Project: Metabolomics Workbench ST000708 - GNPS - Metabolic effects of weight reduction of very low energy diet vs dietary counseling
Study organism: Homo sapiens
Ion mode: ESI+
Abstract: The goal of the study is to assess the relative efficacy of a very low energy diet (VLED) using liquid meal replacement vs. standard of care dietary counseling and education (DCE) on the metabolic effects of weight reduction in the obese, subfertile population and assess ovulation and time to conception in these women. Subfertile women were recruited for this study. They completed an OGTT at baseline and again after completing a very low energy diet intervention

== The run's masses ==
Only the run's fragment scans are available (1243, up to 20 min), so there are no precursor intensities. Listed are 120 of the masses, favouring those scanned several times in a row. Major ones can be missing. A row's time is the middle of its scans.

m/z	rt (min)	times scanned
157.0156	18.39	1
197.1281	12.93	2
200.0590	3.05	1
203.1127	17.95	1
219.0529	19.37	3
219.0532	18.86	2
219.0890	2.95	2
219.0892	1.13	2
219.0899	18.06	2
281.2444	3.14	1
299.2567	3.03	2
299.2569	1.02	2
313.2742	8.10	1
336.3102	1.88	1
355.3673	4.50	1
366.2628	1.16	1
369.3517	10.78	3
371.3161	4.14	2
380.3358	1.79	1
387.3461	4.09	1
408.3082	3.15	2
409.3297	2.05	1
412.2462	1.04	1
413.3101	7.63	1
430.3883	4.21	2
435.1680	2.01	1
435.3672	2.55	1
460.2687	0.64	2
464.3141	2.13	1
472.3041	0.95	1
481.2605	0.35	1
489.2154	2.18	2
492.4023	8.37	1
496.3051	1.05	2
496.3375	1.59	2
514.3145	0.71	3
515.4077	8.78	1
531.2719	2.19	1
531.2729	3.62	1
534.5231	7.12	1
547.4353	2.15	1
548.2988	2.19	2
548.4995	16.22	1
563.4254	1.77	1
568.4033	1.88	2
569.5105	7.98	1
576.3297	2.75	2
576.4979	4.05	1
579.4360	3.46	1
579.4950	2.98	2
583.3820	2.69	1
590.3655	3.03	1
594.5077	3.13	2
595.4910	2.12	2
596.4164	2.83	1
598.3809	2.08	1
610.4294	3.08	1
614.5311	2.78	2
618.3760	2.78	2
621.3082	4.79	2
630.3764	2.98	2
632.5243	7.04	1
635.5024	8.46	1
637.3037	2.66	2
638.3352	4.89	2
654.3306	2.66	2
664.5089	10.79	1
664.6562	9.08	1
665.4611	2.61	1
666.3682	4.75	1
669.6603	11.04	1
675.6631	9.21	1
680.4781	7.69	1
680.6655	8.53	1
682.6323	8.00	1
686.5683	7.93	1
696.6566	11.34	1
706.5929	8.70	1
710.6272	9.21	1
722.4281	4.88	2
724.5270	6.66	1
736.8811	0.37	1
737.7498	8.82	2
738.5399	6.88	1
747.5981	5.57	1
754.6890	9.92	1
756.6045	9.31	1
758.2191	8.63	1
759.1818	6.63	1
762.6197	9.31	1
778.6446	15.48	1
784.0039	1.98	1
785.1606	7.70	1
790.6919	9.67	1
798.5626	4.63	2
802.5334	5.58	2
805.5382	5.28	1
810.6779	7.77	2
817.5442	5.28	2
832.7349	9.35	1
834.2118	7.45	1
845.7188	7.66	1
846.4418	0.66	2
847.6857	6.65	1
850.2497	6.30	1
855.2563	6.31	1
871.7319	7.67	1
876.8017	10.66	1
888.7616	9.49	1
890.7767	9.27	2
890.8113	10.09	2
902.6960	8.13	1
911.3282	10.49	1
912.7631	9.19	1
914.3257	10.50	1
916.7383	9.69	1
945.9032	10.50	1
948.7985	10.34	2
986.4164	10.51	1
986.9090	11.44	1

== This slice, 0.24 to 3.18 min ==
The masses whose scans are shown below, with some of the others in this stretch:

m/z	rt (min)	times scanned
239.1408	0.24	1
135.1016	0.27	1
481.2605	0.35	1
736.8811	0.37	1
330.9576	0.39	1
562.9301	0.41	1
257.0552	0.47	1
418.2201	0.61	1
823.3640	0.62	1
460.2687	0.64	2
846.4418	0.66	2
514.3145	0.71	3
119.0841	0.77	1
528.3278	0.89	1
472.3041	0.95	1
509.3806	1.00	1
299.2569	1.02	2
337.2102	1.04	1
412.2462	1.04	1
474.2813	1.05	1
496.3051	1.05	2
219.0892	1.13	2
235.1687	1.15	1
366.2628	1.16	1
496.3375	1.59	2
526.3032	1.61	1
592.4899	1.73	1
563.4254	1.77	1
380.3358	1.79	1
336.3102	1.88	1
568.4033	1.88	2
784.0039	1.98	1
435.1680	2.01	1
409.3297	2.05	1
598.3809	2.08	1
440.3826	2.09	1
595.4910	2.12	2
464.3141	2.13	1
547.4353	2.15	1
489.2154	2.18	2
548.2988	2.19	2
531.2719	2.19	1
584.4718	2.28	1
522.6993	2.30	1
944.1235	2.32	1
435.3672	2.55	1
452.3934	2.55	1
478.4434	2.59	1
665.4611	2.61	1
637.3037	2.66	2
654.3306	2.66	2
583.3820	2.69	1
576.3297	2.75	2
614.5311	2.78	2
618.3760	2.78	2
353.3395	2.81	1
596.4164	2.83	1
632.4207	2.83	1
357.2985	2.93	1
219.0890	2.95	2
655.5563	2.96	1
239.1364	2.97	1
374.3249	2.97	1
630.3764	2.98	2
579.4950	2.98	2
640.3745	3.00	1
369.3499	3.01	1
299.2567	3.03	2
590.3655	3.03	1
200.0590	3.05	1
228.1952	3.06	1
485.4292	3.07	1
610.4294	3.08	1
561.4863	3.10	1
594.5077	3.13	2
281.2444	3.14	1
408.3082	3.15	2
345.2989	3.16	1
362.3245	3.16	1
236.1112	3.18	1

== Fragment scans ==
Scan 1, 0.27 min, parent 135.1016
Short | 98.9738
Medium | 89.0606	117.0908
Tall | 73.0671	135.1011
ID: Tentative composition C6H15O3+. The call may need more than this one scan.

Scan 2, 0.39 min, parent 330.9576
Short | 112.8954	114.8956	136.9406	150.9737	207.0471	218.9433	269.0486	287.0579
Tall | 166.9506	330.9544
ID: Reads as inorganic or metal-containing ion.

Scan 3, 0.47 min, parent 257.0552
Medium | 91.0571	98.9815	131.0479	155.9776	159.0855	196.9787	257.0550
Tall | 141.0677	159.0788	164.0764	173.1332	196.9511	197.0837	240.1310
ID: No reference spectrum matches. Formula: undetermined. Neutral losses: H3PO4 to 159.0788.

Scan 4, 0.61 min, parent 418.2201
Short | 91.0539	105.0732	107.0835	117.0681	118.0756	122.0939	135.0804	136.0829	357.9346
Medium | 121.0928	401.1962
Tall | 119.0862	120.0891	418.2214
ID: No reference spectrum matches. Formula: undetermined. Neutral losses: NH3 to 401.1962. Fragments with one fitting formula: 119.0862 C9H11+, 91.0539 C7H7+.

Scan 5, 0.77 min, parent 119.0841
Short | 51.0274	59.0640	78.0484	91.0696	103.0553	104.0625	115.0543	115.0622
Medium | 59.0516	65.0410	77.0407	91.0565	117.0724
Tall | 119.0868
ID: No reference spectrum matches. Formula: undetermined.

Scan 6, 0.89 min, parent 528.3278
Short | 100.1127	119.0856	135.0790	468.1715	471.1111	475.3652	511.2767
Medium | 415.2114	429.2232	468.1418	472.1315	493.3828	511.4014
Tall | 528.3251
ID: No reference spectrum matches. Formula: undetermined. Fragments with one fitting formula: 119.0856 C9H11+, 100.1127 C6H14N+.

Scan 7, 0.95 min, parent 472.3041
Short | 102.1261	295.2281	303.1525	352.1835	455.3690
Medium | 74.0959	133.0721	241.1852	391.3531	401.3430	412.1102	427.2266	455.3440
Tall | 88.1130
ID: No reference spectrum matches. Formula: undetermined. Fragments with one fitting formula: 88.1130 C5H14N+, 74.0959 C4H12N+.

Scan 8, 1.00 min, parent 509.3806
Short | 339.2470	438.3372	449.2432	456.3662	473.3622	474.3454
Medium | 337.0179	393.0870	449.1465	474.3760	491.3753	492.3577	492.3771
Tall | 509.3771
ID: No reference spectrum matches. Formula: undetermined. Neutral losses: NH3 to 492.3577, H2O + NH3 to 474.3454, 2 H2O to 473.3622.

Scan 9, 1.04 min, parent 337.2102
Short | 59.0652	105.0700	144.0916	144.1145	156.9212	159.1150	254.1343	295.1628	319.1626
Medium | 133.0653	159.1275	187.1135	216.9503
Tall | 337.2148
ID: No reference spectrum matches. Formula: undetermined. Neutral losses: C3H6 to 295.1628. Fragments with one fitting formula: 105.0700 C8H9+.

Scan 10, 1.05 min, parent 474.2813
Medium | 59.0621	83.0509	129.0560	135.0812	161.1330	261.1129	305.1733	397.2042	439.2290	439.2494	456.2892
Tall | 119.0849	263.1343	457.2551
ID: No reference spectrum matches. Formula: undetermined. Neutral losses: NH3 to 457.2551. Fragments with one fitting formula: 161.1330 C12H17+, 135.0812 C9H11O+.

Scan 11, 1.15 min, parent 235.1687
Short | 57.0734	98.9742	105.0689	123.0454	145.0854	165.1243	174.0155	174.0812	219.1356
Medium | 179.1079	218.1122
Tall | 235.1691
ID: Tentative composition C15H23O2+. The call may need more than this one scan.

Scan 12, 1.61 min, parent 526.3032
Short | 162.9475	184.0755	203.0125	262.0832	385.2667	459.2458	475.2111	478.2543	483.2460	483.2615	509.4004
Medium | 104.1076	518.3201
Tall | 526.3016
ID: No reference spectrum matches. Formula: undetermined. Fragments with one fitting formula: 104.1076 C5H14NO+. Possible markers: 104.1076 (choline).

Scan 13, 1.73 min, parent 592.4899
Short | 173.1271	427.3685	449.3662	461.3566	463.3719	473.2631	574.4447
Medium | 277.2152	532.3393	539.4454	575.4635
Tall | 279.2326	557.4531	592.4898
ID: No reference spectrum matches. Formula: undetermined. Neutral losses: NH3 to 575.4635, H2O + NH3 to 557.4531.

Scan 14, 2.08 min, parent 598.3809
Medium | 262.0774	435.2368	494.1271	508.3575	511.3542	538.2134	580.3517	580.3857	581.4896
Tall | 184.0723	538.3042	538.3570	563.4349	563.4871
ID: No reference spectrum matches. Formula: undetermined.

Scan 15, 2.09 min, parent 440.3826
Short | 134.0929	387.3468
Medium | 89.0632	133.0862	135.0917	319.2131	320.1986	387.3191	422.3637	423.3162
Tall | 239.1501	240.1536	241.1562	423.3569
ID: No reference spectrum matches. Formula: undetermined. Neutral losses: NH3 to 423.3569. Fragments with one fitting formula: 135.0917 C8H11N2+.

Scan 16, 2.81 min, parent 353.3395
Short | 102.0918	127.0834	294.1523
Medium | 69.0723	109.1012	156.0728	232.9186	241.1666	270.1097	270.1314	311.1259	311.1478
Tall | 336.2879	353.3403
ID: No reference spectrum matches. Formula: undetermined. Fragments with one fitting formula: 109.1012 C8H13+, 102.0918 C5H12NO+.

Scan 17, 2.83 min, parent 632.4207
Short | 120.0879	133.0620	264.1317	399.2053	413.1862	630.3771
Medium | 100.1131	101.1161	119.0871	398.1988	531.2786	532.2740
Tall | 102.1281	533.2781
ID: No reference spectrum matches. Formula: undetermined. Fragments with one fitting formula: 102.1281 C6H16N+, 100.1131 C6H14N+.

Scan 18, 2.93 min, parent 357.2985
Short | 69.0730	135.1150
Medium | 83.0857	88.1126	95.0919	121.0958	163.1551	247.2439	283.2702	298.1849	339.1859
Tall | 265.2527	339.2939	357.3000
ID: The ion is C21H41O4+. A better scan would help confirm this.

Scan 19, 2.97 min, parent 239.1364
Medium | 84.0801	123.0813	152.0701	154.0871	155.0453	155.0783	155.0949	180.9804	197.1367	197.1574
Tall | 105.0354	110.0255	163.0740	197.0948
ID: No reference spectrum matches. Formula: undetermined. Fragments with one fitting formula: 84.0801 C5H10N+. Possible markers: 84.0801 (lysine or pipecolate immonium).

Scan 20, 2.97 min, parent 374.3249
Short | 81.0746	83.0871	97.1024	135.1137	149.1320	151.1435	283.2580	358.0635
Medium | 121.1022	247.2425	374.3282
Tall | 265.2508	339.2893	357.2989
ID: Tentative composition C21H44NO4+. This ion alone may not settle the call.
Peaks: 121.1022: C9H13+ | 149.1320: C11H17+ | 247.2425: C18H31+ | 339.2893: C21H39O3+ (H2O + NH3 lost) | 357.2989: C21H41O4+ (NH3 lost) | 374.3282: C21H44NO4+ (precursor)

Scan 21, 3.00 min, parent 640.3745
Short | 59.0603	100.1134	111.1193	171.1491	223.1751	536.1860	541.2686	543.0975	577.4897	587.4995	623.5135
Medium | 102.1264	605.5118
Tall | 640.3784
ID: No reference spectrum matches. Formula: undetermined. Fragments with one fitting formula: 59.0603 C2H7N2+.

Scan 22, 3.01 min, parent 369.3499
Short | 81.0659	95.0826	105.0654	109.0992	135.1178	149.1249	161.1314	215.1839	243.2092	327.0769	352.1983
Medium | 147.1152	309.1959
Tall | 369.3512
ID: Tentative composition C27H45+.

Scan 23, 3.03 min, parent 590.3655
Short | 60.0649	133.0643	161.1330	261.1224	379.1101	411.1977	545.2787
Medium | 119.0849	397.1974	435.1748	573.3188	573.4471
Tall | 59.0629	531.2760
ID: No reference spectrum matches. Formula: undetermined. Fragments with one fitting formula: 161.1330 C12H17+, 119.0849 C9H11+.

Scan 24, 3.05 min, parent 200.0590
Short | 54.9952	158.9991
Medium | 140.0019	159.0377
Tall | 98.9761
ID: Likely calcium adduct ion: CaC7H14NO3+.

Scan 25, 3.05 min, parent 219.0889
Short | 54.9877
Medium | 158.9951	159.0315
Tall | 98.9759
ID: Reads as metal adduct ion.

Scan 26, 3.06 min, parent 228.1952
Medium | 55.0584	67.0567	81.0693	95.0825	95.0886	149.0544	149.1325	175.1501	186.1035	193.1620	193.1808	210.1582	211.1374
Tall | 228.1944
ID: The ion is C13H26NO2+.

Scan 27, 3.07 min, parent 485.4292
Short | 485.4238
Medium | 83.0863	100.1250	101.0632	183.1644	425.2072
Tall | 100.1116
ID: Tentative composition C28H57N2O4+. A better scan would help confirm this.
Peaks: 83.0863: C6H11+ | 100.1116: C6H14N+

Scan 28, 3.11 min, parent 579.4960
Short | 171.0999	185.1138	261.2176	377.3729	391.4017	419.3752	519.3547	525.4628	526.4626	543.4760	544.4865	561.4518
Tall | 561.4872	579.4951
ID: Tentative composition C36H67O5+. A better scan would help confirm this.
Peaks: 543.4760: C36H63O3+ (2 H2O lost) | 561.4872: C36H65O4+ (H2O lost) | 579.4951: C36H67O5+ (precursor)

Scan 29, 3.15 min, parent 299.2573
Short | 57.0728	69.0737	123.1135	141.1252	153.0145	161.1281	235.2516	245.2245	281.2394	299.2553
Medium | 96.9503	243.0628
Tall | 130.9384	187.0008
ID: Tentative composition C18H35O3+. The call may need more than this one scan. Some main peaks are unassigned, so the spectrum may be mixed.

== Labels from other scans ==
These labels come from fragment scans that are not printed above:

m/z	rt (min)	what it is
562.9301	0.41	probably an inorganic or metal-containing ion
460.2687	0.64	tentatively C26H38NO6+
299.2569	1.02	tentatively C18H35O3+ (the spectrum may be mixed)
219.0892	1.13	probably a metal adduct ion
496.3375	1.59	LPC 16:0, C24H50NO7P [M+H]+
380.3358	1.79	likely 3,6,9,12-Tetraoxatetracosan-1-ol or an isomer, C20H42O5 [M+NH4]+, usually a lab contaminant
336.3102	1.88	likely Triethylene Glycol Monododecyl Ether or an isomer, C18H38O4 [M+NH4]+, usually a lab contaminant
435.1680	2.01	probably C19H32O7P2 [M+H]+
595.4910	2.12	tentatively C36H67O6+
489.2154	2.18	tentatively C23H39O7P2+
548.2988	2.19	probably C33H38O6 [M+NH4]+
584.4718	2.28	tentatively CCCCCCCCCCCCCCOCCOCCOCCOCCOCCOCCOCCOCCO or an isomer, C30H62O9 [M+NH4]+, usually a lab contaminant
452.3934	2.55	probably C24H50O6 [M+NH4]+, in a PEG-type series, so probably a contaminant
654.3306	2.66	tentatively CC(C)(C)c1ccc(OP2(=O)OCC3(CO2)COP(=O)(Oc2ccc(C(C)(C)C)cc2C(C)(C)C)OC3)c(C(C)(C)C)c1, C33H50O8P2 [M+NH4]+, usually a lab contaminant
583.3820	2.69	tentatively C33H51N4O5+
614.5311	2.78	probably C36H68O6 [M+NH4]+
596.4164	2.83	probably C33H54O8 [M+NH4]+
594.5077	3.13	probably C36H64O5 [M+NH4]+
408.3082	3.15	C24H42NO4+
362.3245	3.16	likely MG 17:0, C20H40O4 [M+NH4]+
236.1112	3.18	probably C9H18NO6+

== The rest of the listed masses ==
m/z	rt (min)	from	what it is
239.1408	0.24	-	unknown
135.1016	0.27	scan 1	tentatively C6H15O3+
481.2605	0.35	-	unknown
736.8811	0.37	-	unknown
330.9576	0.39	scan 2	probably an inorganic or metal-containing ion
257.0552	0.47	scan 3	unknown
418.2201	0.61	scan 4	unknown
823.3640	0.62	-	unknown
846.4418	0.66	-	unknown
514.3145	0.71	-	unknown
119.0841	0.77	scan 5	unknown
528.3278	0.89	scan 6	unknown
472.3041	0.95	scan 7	unknown
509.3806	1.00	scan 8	unknown
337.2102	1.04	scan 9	unknown
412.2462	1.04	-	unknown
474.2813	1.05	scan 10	unknown
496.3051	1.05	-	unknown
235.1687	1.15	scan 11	tentatively C15H23O2+
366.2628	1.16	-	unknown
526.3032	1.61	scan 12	unknown
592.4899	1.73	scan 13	unknown
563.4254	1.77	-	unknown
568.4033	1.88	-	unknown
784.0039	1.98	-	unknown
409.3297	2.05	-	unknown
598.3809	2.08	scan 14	unknown
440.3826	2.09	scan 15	unknown
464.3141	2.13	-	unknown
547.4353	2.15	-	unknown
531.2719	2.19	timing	probably [M+H]+ of the molecule that gives 548.2988 (C33H38O6)
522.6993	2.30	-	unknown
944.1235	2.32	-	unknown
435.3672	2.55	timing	probably [M+H]+ of the molecule that gives 452.3934 (C24H50O6), in a PEG-type series, so probably a contaminant
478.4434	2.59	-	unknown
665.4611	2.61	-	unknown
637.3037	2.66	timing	probably [M+H]+ of the molecule that gives 654.3306 (C33H50O8P2), usually a lab contaminant
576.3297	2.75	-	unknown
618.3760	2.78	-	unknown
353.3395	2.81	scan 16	unknown
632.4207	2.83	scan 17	unknown
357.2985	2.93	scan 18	probably C21H41O4+
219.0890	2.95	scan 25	probably a metal adduct ion
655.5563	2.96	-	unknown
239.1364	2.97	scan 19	unknown
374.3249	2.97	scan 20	tentatively C21H44NO4+
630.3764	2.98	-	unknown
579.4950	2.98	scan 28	tentatively C36H67O5+
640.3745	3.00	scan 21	unknown
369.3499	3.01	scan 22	tentatively C27H45+
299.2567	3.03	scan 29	tentatively C18H35O3+ (the spectrum may be mixed)
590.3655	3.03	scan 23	unknown
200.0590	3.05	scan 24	probably a calcium adduct ion
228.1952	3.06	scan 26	probably C13H26NO2+
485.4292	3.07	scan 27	tentatively C28H57N2O4+
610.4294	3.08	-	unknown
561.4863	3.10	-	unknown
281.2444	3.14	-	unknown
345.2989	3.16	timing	probably [M+H]+ of the molecule that gives 362.3245 (likely MG 17:0)

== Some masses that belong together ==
- At 2.19 min, 2 masses probably come from one molecule, C33H38O6: 548.2988 [M+NH4]+ and 531.2719 [M+H]+.
- At 2.55 min, 2 masses probably come from one molecule, C24H50O6, in a PEG-type series, so probably a contaminant: 452.3934 [M+NH4]+ and 435.3672 [M+H]+.
- At 2.66 min, 2 masses probably come from one molecule, tentatively CC(C)(C)c1ccc(OP2(=O)OCC3(CO2)COP(=O)(Oc2ccc(C(C)(C)C)cc2C(C)(C)C)OC3)c(C(C)(C)C)c1 (C33H50O8P2), usually a lab contaminant: 654.3306 [M+NH4]+ and 637.3037 [M+H]+.
- At 3.16 min, 2 masses probably come from one molecule, likely MG 17:0 (C20H40O4): 362.3245 [M+NH4]+ and 345.2989 [M+H]+.